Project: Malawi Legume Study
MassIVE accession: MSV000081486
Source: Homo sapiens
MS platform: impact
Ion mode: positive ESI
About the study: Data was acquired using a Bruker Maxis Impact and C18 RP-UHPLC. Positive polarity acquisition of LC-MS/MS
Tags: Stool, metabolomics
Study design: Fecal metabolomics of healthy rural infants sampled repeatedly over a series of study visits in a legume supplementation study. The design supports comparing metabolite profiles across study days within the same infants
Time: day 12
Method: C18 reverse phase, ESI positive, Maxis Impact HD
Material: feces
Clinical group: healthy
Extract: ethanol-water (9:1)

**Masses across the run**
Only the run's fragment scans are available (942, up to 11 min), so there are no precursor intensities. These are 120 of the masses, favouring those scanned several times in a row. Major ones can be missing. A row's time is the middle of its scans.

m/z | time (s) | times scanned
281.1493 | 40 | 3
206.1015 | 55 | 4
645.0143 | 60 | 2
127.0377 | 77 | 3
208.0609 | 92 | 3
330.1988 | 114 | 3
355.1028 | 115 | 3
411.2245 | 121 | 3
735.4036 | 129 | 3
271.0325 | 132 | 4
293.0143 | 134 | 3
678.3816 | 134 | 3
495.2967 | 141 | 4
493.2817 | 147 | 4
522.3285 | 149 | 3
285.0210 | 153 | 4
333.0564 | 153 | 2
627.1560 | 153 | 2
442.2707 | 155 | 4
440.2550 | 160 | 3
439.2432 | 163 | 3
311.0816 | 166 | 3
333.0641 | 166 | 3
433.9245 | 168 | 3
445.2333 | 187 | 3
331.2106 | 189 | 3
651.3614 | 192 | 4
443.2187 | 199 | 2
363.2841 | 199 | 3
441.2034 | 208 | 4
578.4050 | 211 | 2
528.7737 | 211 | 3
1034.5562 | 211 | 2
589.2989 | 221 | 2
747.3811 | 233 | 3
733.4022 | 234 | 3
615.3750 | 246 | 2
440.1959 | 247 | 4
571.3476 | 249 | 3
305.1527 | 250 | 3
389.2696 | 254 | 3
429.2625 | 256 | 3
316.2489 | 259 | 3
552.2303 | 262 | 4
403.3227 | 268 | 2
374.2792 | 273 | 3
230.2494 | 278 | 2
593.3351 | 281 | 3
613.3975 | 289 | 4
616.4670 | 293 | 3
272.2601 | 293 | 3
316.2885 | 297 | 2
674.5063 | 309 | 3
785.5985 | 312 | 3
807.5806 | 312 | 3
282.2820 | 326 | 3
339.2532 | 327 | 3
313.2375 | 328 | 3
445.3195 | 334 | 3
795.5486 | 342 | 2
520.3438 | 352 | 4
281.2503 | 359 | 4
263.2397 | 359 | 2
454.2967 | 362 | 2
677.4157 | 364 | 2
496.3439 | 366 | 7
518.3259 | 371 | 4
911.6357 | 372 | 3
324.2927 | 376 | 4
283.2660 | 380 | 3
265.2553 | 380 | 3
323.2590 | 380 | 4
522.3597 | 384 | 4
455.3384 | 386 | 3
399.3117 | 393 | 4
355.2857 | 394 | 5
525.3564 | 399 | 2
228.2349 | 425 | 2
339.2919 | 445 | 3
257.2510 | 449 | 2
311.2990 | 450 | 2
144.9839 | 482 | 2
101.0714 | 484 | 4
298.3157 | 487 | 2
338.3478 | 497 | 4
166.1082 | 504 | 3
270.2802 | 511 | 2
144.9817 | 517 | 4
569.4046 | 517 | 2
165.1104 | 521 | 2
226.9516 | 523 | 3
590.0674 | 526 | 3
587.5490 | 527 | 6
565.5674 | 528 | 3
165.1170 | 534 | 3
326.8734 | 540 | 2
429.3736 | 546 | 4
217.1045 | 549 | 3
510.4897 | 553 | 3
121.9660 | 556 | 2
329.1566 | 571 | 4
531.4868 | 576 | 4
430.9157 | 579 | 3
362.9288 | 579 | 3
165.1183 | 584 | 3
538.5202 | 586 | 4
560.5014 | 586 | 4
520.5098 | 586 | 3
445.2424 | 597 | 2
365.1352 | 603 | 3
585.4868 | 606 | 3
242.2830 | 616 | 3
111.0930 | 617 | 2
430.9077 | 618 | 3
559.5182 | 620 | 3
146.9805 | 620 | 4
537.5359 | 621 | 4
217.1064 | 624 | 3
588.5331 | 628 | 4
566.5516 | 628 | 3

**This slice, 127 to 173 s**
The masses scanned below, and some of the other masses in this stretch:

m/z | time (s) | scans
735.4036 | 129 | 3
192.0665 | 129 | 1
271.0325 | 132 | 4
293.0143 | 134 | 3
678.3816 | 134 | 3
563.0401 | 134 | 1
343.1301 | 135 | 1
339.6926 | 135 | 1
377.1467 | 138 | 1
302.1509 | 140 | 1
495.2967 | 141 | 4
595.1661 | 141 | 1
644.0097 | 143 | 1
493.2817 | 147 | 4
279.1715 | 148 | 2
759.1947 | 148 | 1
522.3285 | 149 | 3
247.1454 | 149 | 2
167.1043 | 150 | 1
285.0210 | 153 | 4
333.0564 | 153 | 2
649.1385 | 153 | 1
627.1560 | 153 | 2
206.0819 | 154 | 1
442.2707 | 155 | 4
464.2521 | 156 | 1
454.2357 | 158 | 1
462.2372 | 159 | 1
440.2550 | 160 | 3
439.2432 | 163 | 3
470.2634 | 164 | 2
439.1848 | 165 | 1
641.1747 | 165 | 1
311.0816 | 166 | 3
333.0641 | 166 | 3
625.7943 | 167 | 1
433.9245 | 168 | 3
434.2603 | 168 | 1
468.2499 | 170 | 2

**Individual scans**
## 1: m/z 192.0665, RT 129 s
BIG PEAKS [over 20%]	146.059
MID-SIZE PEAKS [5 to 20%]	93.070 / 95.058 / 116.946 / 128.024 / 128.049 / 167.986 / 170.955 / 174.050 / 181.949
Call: Likely (2-oxo-2,3-dihydro-1H-indol-3-yl)acetic acid, O=C(O)CC1C(O)=Nc2ccccc21 (C10H9NO3, [M+H]+). Estimated probability 0.73.
Peaks:
93.070 = C7H9+
128.049 = C9H6N+
146.059 = C9H8NO+
Candidates for C10H9NO3 [M+H]+, with the chance of each:
(2-oxo-2,3-dihydro-1H-indol-3-yl)acetic acid, O=C(O)CC1C(O)=Nc2ccccc21 (73%)
4-hydroxy-1,2-dihydroquinoline-2-carboxylic acid, O=C(O)C1C=C(O)c2ccccc2N1 (3%)
not listed (24%)

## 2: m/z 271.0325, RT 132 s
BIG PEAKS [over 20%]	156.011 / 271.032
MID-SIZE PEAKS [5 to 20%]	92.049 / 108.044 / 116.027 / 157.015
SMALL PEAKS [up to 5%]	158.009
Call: C9H10N4O2S2, seen as [M+H]+; assigned to sulfamethizole, Cc1nnc(NS(=O)(=O)c2ccc(N)cc2)s1. Estimated probability 0.94. Class: Benzene and substituted derivatives.
Peaks:
92.049 = C6H6N+
108.044 = C6H6NO+
116.027 = C3H6N3S+
156.011 = C6H6NO2S+
271.032 = precursor
Candidates for C9H10N4O2S2 [M+H]+, with the chance of each:
sulfamethizole, Cc1nnc(NS(=O)(=O)c2ccc(N)cc2)s1 (94%)
not listed (6%)

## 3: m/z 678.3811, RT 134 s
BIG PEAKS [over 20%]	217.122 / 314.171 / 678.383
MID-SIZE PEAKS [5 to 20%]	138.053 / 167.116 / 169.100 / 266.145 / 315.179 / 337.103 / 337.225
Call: Ion C32H52N7O9+, likely [M+H]+ of C32H51N7O9; structure open. Estimated probability 0.87. Class: Polypeptides. A better scan would help confirm this.
Peaks:
169.100 = C13H13+
266.145 = C8H20N5O5+
678.383 = precursor
Candidates for C32H51N7O9 [M+H]+, with the chance of each:
CC(N)C(=O)N1CCCC1C(=O)N1CCCC1C(=O)NC(C(=O)N1CCCC1C(=O)N1CCCC1C(=O)NC(C(=O)O)C(C)O)C(C)C (in silico) (16%)
not listed (84%)

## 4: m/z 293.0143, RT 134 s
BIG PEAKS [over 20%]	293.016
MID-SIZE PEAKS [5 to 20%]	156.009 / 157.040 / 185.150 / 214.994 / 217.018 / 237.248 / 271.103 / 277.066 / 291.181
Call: Elutes with scan 2, and the two masses fit one molecule, C9H10N4O2S2, as [M+H]+ there and [M+Na]+ here. That would make the ion C9H10N4NaO2S2+.

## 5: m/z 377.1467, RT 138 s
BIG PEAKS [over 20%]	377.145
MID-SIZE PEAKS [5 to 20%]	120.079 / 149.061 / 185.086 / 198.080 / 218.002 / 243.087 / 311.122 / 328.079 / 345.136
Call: [M+H]+ of C17H20N4O6; best candidate, uncertain: Riboflavin, Cc1cc2nc3c(=O)[nH]c(=O)nc-3n(CC(O)C(O)C(O)CO)c2cc1C. Estimated probability 0.51. Class: Pteridines and derivatives. A better scan would help confirm this.
Peaks:
149.061 = C9H9O2+
311.122 = C14H19N2O6+
377.145 = precursor
Candidates for C17H20N4O6 [M+H]+, with the chance of each:
Riboflavin, Cc1cc2nc3c(=O)[nH]c(=O)nc-3n(CC(O)C(O)C(O)CO)c2cc1C (51%)
Cc1ccc2c(nc3c(=O)[nH]c(=O)nc-3n2CC(O)C(O)C(O)CO)c1C (7%)
not listed (42%)

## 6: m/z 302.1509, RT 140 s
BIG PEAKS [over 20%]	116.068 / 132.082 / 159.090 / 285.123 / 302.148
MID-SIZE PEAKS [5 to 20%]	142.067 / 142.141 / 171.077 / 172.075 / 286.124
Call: [M+H]+ of C16H19N3O3; a weak lead is trp-pro, NC(Cc1c[nH]c2ccccc12)C(=O)N1CCCC1C(=O)O or something close to it. Estimated probability 0.53. Class: Carboxylic acids and derivatives.
Peaks:
132.082 = C9H10N+
142.067 = C10H8N+
171.077 = C7H11N2O3+
172.075 = C11H10NO+
285.123 = C16H17N2O3+
302.148 = precursor

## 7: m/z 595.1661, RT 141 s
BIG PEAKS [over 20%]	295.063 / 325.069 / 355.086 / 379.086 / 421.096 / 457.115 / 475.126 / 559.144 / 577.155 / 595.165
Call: Composition C27H31O15+; not identified further. Estimated probability 1.00.
Peaks:
325.069 = C18H13O6+
355.086 = C12H19O12+
379.086 = C14H19O12+
421.096 = C16H21O13+
475.126 = C23H23O11+
559.144 = C27H27O13+
577.155 = C27H29O14+
595.165 = precursor

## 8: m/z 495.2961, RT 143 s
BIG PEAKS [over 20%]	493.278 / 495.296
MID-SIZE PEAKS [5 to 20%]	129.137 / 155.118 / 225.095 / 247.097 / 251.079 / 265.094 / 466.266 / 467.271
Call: Ion C28H39N4O4+, likely [M+H]+ of C28H38N4O4; structure open. A better scan would help confirm this. Estimated probability 0.83.
Peaks:
155.118 = C8H15N2O+
251.079 = C10H11N4O4+
265.094 = C11H13N4O4+
466.266 = C27H36N3O4+
467.271 = C26H35N4O4+
495.296 = precursor

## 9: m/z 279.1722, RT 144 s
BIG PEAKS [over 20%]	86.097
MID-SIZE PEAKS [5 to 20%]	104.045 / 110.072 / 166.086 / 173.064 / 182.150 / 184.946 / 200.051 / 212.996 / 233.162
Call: Ion C15H23N2O3+, likely [M+H]+ of C15H22N2O3; structure open. Estimated probability 0.83.
Peaks:
86.097 = C5H12N+
166.086 = C9H12NO2+
Candidates for C15H22N2O3 [M+H]+, with the chance of each:
H-Leu-Phe-OH, CC(C)CC(N)C(=O)NC(Cc1ccccc1)C(=O)O (13%)
H-Ile-Phe, CCC(C)C(N)C(=O)NC(Cc1ccccc1)C(=O)O (5%)
not listed (82%)

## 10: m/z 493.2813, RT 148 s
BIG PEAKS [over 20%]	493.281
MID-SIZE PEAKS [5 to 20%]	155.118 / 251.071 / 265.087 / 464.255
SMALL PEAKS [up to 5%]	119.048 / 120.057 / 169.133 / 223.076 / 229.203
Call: [M+H]+ of C28H36N4O4; a weak lead is O=C1C2c3cc(ccc3OC2c2ccc(O)cc2)C2CC(O)=NCCCN1CCCCNCCCN2 or something close to it. A better scan would help confirm this. Estimated probability 0.51.
Peaks:
155.118 = C8H15N2O+
169.133 = C9H17N2O+
223.076 = C15H11O2+
229.203 = C11H25N4O+
251.071 = C16H11O3+
265.087 = C17H13O3+
464.255 = C27H34N3O4+
493.281 = precursor
Candidates for C28H36N4O4 [M+H]+, with the chance of each:
O=C1C2c3cc(ccc3OC2c2ccc(O)cc2)C2CC(O)=NCCCN1CCCCNCCCN2 (34%)
O=C1CC2NCCCNCCCCN(CCCN1)C(=O)C1c3c(cccc32)OC1c1ccc(O)cc1 (10%)
O=C1CC2NCCCNCCCCN(CCCN1)C(=O)C=Cc1ccc(O)c(c1)Oc1ccc2cc1 (5%)
not listed (51%)

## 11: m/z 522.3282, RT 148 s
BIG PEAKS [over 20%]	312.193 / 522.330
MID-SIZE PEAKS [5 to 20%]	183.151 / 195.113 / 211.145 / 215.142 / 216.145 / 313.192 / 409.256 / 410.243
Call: Ion C26H44N5O6+, likely [M+H]+ of C26H43N5O6; structure open. Estimated probability 0.93. Class: Polypeptides. A better scan would help confirm this.
Peaks:
183.151 = C10H19N2O+
195.113 = C10H15N2O2+
211.145 = C11H19N2O2+
215.142 = C15H19O+
216.145 = C8H18N5O2+
522.330 = precursor
Candidates for C26H43N5O6 [M+H]+, with the chance of each:
CCC(C)C(N)C(=O)N1CCCC1C(=O)N1CCCC1C(=O)N1CCCC1C(=O)NC(C(=O)O)C(C)C (in silico) (8%)
CC(C)CC(N)C(=O)N1CCCC1C(=O)N1CCCC1C(=O)N1CCCC1C(=O)NC(C(=O)O)C(C)C (in silico) (7%)
not listed (85%)

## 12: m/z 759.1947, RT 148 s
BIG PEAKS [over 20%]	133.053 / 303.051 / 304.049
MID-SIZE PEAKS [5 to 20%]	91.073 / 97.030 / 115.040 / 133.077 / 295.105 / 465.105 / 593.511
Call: [M+H]+ of C32H38O21; a weak lead is O=c1c(OC2OC(CO)C(O)C(O)C2OC2OCC(O)C(O)C2O)c(-c2ccc(O)c(O)c2)oc2cc(OC3OC(CO)C(O)C(O)C3O)cc(O)c12 or something close to it. Estimated probability 0.50. Class: Flavonoids.
Peaks:
97.030 = C5H5O2+
115.040 = C5H7O3+
295.105 = C11H19O9+
303.051 = C15H11O7+

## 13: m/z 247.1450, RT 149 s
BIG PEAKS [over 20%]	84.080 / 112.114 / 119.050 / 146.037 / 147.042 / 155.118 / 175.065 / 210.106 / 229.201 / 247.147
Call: Ion formula probably C14H19N2O2+. A better scan would help confirm this. Estimated probability 0.81.
Peaks:
84.080 = C5H10N+
112.114 = C7H14N+
119.050 = C8H7O+
155.118 = C8H15N2O+
247.147 = precursor

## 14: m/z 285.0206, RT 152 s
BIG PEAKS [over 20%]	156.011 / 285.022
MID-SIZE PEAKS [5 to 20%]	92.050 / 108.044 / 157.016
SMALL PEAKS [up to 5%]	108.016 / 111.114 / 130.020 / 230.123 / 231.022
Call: Likely Sulfachloropyridazine, Nc1ccc(S(=O)(=O)Nc2ccc(Cl)nn2)cc1 (C10H9ClN4O2S, [M+H]+). Estimated probability 0.88. Class: Benzene and substituted derivatives.
Peaks:
92.050 = C6H6N+
108.044 = C6H6NO+
156.011 = C6H6NO2S+
285.022 = precursor
Candidates for C10H9ClN4O2S [M+H]+, with the chance of each:
Sulfachloropyridazine, Nc1ccc(S(=O)(=O)Nc2ccc(Cl)nn2)cc1 (88%)
Sulfaclozine, Nc1ccc(S(=O)(=O)Nc2cncc(Cl)n2)cc1 (4%)
not listed (8%)

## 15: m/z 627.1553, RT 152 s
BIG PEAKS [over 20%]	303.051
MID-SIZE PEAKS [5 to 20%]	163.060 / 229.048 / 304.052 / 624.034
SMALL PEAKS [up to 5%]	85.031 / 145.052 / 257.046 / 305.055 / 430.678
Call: Composition C27H31O17+; not identified further. Estimated probability 0.99. Class: Flavonoids.
Peaks:
163.060 = C6H11O5+
229.048 = C13H9O4+
303.051 = C15H11O7+
Candidates, with the chance of each:
Delphinidin 3,5-diglucoside, OCC1OC(Oc2cc3c(OC4OC(CO)C(O)C(O)C4O)cc(O)cc3[o+]c2-c2cc(O)c(O)c(O)c2)C(O)C(O)C1O as [M]+ (17%)
q-Gal-glu, O=c1c(OC2OC(CO)C(O)C(O)C2O)c(-c2ccc(O)c(O)c2)oc2cc(OC3OC(CO)C(O)C(O)C3O)cc(O)c12 as [M+H]+ (8%)
not listed (75%)

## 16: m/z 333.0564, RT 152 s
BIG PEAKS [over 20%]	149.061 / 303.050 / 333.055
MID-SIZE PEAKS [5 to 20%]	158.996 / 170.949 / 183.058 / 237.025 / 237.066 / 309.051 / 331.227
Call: Likely O=c1c2sccc2n(CC2COc3ccccc3O2)c(=O)n1O (C15H12N2O5S, [M+H]+). A better scan would help confirm this. Estimated probability 0.75.
Peaks:
149.061 = C9H9O2+
237.066 = C14H9N2O2+
333.055 = precursor
Candidates for C15H12N2O5S [M+H]+, with the chance of each:
O=c1c2sccc2n(CC2COc3ccccc3O2)c(=O)n1O (75%)
not listed (25%)

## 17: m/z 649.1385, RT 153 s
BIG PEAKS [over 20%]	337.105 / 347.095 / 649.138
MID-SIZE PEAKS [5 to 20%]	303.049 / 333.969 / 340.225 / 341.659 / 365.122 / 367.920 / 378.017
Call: Ion formula probably C27H30NaO17+. Estimated probability 0.62.

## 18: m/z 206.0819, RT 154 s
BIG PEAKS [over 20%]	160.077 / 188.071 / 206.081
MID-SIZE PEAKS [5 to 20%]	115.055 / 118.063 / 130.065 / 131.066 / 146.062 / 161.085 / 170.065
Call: Likely Indolelactic acid, O=C(O)C(O)Cc1c[nH]c2ccccc12 (C11H11NO3, [M+H]+). Estimated probability 0.83. Class: Indoles and derivatives.
Peaks:
115.055 = C9H7+
130.065 = C9H8N+ indolylmethyl (quinolinium)
146.062 = C9H8NO+
160.077 = C10H10NO+
188.071 = C11H10NO2+
206.081 = precursor
Candidates for C11H11NO3 [M+H]+, with the chance of each:
Indolelactic acid, O=C(O)C(O)Cc1c[nH]c2ccccc12 (83%)
not listed (17%)

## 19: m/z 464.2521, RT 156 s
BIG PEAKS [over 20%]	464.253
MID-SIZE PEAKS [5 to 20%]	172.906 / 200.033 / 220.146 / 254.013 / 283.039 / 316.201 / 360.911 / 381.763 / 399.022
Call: Composition C25H35N3NaO4+; not identified further. Another ion of the same compound would help confirm this.

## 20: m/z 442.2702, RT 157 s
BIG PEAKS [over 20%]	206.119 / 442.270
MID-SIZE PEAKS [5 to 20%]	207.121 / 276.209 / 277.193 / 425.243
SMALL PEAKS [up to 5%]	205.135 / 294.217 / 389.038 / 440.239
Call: Ion formula probably C25H36N3O4+. A better scan would help confirm this. Estimated probability 0.78.
Peaks:
205.135 = C12H17N2O+
206.119 = C12H16NO2+
276.209 = C16H26N3O+
294.217 = C16H28N3O2+
425.243 = C25H33N2O4+

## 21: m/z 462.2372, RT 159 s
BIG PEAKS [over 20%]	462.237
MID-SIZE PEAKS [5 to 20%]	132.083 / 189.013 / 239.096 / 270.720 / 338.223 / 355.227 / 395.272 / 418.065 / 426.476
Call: Ion C25H33N3NaO4+, likely [M+Na]+ of C25H33N3O4; structure open. Estimated probability 0.93. Class: Cinnamic acids and derivatives. Another ion of the same compound would help confirm this.

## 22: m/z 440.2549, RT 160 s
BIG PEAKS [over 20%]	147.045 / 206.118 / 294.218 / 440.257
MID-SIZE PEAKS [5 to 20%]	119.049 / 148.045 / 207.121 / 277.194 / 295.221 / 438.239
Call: Elutes with scan 21, and the two masses fit one molecule, C25H33N3O4, as [M+Na]+ there and [M+H]+ here. So this ion is probably C25H34N3O4+.
Peaks:
119.049 = C8H7O+
147.045 = C9H7O2+
206.118 = C12H16NO2+
294.218 = C16H28N3O2+
440.257 = precursor
Candidates for C25H33N3O4 [M+H]+, with the chance of each:
NCCCCN(CCCNC(=O)CCc1ccc(O)cc1)C(=O)C=Cc1ccc(O)cc1 (in silico) (13%)
O=C(C=Cc1ccc(O)cc1)NCCCCNCCCNC(=O)CCc1ccc(O)cc1 (in silico) (9%)
not listed (78%)

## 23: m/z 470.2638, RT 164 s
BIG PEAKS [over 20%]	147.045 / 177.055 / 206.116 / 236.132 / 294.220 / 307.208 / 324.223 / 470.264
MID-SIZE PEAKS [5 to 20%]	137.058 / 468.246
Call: Ion C26H36N3O5+, likely [M+H]+ of C26H35N3O5; structure open. A better scan would help confirm this. Estimated probability 0.71.
Peaks:
147.045 = C9H7O2+
177.055 = C10H9O3+
307.208 = C22H27O+
470.264 = precursor

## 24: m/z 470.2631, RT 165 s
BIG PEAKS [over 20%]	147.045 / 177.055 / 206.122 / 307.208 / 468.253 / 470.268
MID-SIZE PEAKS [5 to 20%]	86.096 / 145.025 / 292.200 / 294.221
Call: Ion C26H36N3O5+, likely [M+H]+ of C26H35N3O5; structure open. A better scan would help confirm this. Estimated probability 0.87.
Peaks:
86.096 = C5H12N+
145.025 = C4H5N2O4+
147.045 = C9H7O2+
177.055 = C10H9O3+
292.200 = C16H26N3O2+
307.208 = C22H27O+
470.268 = precursor
Candidates for C26H35N3O5 [M+H]+, with the chance of each:
COc1cc(C=CC(=O)NCCCCNCCCNC(=O)CCc2ccc(O)cc2)ccc1O (in silico) (5%)
COc1cc(C=CC(=O)N(CCCN)CCCCNC(=O)CCc2ccc(O)cc2)ccc1O (in silico) (3%)
COc1cc(C=CC(=O)N(CCCCNCCCN)C(=O)CCc2ccc(O)cc2)ccc1O (in silico) (3%)
not listed (89%)

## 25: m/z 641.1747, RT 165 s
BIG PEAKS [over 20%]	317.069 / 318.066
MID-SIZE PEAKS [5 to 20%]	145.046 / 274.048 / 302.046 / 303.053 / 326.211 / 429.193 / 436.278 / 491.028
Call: Ion formula probably C28H33O17+. Estimated probability 0.90. Class: Flavonoids.
Peaks:
429.193 = C24H29O7+
491.028 = C17H15O17+

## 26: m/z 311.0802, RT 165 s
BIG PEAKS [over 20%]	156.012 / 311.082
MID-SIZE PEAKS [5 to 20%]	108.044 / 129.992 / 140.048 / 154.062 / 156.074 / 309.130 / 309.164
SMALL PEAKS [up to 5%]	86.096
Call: [M+H]+ of C12H14N4O4S; best candidate, uncertain: Sulfadoxine, COc1ncnc(NS(=O)(=O)c2ccc(N)cc2)c1OC. Estimated probability 0.58.
Peaks:
108.044 = C6H6NO+
154.062 = C6H8N3O2+
156.012 = C6H6NO2S+
311.082 = precursor
Candidates for C12H14N4O4S [M+H]+, with the chance of each:
Sulfadoxine, COc1ncnc(NS(=O)(=O)c2ccc(N)cc2)c1OC (58%)
Sulfadimethoxine, COc1cc(NS(=O)(=O)c2ccc(N)cc2)nc(OC)n1 (9%)
sulphamoprine, COc1cc(OC)nc(NS(=O)(=O)c2ccc(N)cc2)n1 (4%)
not listed (29%)

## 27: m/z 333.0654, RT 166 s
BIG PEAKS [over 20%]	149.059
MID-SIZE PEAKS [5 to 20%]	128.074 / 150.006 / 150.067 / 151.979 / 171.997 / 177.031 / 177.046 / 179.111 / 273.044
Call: Comes out with scan 26, and together they fit one molecule, C12H14N4O4S, as [M+H]+ there and [M+Na]+ here. Likely Sulfadoxine, COc1ncnc(NS(=O)(=O)c2ccc(N)cc2)c1OC (C12H14N4O4S, [M+Na]+). Another ion of the same compound would help confirm this. Estimated probability 0.75.
Peaks:
150.067 = C7H8N3O+

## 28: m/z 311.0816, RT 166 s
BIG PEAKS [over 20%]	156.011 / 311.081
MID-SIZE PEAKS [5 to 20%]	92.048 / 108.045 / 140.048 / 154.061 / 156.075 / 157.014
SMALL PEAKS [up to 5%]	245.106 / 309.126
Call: Appears at about the same time as scan 27, and together they fit one molecule, C12H14N4O4S, as [M+Na]+ there and [M+H]+ here. Likely Sulfadoxine, COc1ncnc(NS(=O)(=O)c2ccc(N)cc2)c1OC (C12H14N4O4S, [M+H]+). Estimated probability 0.81. Class: Benzene and substituted derivatives.
Peaks:
92.048 = C6H6N+
108.045 = C6H6NO+
154.061 = C6H8N3O2+
156.011 = C6H6NO2S+
156.075 = C6H10N3O2+
245.106 = C12H13N4O2+
311.081 = precursor
Candidates for C12H14N4O4S [M+H]+, with the chance of each:
Sulfadoxine, COc1ncnc(NS(=O)(=O)c2ccc(N)cc2)c1OC (81%)
Sulfadimethoxine, COc1cc(NS(=O)(=O)c2ccc(N)cc2)nc(OC)n1 (15%)
not listed (4%)

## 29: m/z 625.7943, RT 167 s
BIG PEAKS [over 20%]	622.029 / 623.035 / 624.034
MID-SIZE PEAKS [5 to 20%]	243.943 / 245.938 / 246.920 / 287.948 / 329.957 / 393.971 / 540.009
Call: Likely inorganic or metal-containing ion. A better scan would help confirm this. Estimated probability 0.76.

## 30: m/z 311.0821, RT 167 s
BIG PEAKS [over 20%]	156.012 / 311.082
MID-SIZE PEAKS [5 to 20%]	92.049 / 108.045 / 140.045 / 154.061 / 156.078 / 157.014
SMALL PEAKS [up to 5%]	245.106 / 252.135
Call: Comes out with scan 27, and the two masses fit one molecule, C12H14N4O4S, as [M+Na]+ there and [M+H]+ here. Likely Sulfadoxine, COc1ncnc(NS(=O)(=O)c2ccc(N)cc2)c1OC (C12H14N4O4S, [M+H]+). Estimated probability 0.81. Class: Benzene and substituted derivatives.
Peaks:
92.049 = C6H6N+
108.045 = C6H6NO+
140.045 = C5H6N3O2+
154.061 = C6H8N3O2+
156.012 = C6H6NO2S+
245.106 = C12H13N4O2+
311.082 = precursor
Candidates for C12H14N4O4S [M+H]+, with the chance of each:
Sulfadoxine, COc1ncnc(NS(=O)(=O)c2ccc(N)cc2)c1OC (81%)
Sulfadimethoxine, COc1cc(NS(=O)(=O)c2ccc(N)cc2)nc(OC)n1 (16%)
not listed (3%)

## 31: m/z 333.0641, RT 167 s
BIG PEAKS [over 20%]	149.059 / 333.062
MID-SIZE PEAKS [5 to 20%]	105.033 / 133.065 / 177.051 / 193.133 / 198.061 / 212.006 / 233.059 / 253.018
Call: Appears at about the same time as scan 26, and together they fit one molecule, C12H14N4O4S, as [M+H]+ there and [M+Na]+ here. Likely Sulfadoxine, COc1ncnc(NS(=O)(=O)c2ccc(N)cc2)c1OC (C12H14N4O4S, [M+Na]+). Estimated probability 0.72. Class: Benzene and substituted derivatives. Another ion of the same compound would help confirm this.
Peaks:
105.033 = C7H5O+
133.065 = C9H9O+
149.059 = C9H9O2+
333.062 = precursor

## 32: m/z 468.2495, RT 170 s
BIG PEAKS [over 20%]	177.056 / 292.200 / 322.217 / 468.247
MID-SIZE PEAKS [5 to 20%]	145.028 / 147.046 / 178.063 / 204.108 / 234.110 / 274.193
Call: Ion C26H34N3O5+, likely [M+H]+ of C26H33N3O5; structure open. Estimated probability 0.81.
Peaks:
145.028 = C9H5O2+
147.046 = C9H7O2+
177.056 = C10H9O3+
274.193 = C16H24N3O+
322.217 = C22H28NO+
468.247 = precursor
Candidates for C26H33N3O5 [M+H]+, with the chance of each:
COc1cc(C=CC(=O)NCCCNCCCCNC(=O)C=Cc2ccc(O)cc2)ccc1O (23%)
COc1cc(C=CC(=O)N(CCCN)CCCCNC(=O)C=Cc2ccc(O)cc2)ccc1O (9%)
COc1cc(C=CC(=O)NCCCCNCCCNC(=O)C=Cc2ccc(O)cc2)ccc1O (8%)
COc1cc(C=CC(=O)N(CCCCN)CCCNC(=O)C=Cc2ccc(O)cc2)ccc1O (7%)
COc1cc(C=CC(=O)NCCCN(CCCCN)C(=O)C=Cc2ccc(O)cc2)ccc1O (6%)
not listed (47%)

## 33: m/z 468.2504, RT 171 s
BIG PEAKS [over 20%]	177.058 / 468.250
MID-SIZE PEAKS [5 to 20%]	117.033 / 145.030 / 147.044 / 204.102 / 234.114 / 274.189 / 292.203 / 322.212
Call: [M+H]+ of C26H33N3O5; a weak lead is COc1cc(C=CC(=O)NCCCCNCCCNC(=O)C=Cc2ccc(O)cc2)ccc1O or something close to it. Estimated probability 0.50.
Peaks:
117.033 = C8H5O+
145.030 = C9H5O2+
147.044 = C9H7O2+
204.102 = C12H14NO2+
234.114 = C13H16NO3+
322.212 = C17H28N3O3+
468.250 = precursor
Candidates for C26H33N3O5 [M+H]+, with the chance of each:
COc1cc(C=CC(=O)NCCCCNCCCNC(=O)C=Cc2ccc(O)cc2)ccc1O (20%)
COc1cc(C=CC(=O)N(CCCN)CCCCNC(=O)C=Cc2ccc(O)cc2)ccc1O (10%)
COc1cc(C=CC(=O)NCCCNCCCCNC(=O)C=Cc2ccc(O)cc2)ccc1O (8%)
COc1cc(C=CC(=O)NCCCN(CCCCN)C(=O)C=Cc2ccc(O)cc2)ccc1O (8%)
COc1cc(C=CC(=O)N(CCCCN)CCCNC(=O)C=Cc2ccc(O)cc2)ccc1O (7%)
not listed (47%)

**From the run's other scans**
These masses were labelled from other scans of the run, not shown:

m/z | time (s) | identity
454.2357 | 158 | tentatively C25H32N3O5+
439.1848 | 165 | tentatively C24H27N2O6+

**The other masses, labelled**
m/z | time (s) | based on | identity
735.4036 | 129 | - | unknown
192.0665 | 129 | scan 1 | likely (2-oxo-2,3-dihydro-1H-indol-3-yl)acetic acid, C10H9NO3 [M+H]+
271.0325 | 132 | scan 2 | sulfamethizole, C9H10N4O2S2 [M+H]+, often an added standard
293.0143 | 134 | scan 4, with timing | probably [M+Na]+ of the molecule that gives 271.0325 (sulfamethizole), often an added standard
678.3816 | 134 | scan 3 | probably C32H51N7O9 [M+H]+
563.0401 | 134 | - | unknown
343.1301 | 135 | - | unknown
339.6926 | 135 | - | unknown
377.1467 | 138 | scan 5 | tentatively Riboflavin, C17H20N4O6 [M+H]+
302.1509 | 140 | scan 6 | tentatively trp-pro or an isomer, C16H19N3O3 [M+H]+
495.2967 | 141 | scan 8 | probably C28H38N4O4 [M+H]+
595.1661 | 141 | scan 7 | C27H31O15+
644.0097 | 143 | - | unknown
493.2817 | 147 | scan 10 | tentatively O=C1C2c3cc(ccc3OC2c2ccc(O)cc2)C2CC(O)=NCCCN1CCCCNCCCN2 or an isomer, C28H36N4O4 [M+H]+
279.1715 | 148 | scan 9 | probably C15H22N2O3 [M+H]+
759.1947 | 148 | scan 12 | tentatively O=c1c(OC2OC(CO)C(O)C(O)C2OC2OCC(O)C(O)C2O)c(-c2ccc(O)c(O)c2)oc2cc(OC3OC(CO)C(O)C(O)C3O)cc(O)c12 or an isomer, C32H38O21 [M+H]+
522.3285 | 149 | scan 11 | probably C26H43N5O6 [M+H]+
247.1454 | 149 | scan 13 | tentatively C14H19N2O2+
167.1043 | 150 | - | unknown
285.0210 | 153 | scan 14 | likely Sulfachloropyridazine, C10H9ClN4O2S [M+H]+, often an added standard
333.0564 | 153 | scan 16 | likely O=c1c2sccc2n(CC2COc3ccccc3O2)c(=O)n1O, C15H12N2O5S [M+H]+
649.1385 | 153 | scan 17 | tentatively C27H30NaO17+
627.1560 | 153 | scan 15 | C27H31O17+
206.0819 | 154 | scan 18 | likely Indolelactic acid, C11H11NO3 [M+H]+
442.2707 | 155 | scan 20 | tentatively C25H36N3O4+
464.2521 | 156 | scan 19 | probably C25H35N3NaO4+
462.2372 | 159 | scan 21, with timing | probably [M+Na]+ of the molecule that gives 440.2550 (C25H33N3O4)
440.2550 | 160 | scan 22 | probably C25H33N3O4 [M+H]+
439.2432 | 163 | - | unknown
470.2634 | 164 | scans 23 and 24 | probably C26H35N3O5 [M+H]+
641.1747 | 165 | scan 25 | tentatively C28H33O17+
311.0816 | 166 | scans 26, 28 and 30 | likely Sulfadoxine, C12H14N4O4S [M+H]+, often an added standard
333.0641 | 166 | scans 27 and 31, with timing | probably [M+Na]+ of the molecule that gives 311.0816 (likely Sulfadoxine), often an added standard
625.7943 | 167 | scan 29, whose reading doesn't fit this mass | unknown
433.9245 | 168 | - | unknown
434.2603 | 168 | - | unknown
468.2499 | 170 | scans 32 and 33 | tentatively COc1cc(C=CC(=O)NCCCCNCCCNC(=O)C=Cc2ccc(O)cc2)ccc1O or an isomer, C26H33N3O5 [M+H]+

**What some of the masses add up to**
- At 132 s, 2 masses probably come from one molecule, sulfamethizole (C9H10N4O2S2), often an added standard: 271.0325 [M+H]+ and 293.0143 [M+Na]+.
- At 160 s, 2 masses probably come from one molecule, C25H33N3O4: 440.2550 [M+H]+ and 462.2372 [M+Na]+.
- At 166 s, 2 masses probably come from one molecule, likely Sulfadoxine (C12H14N4O4S), often an added standard: 311.0816 [M+H]+ and 333.0641 [M+Na]+.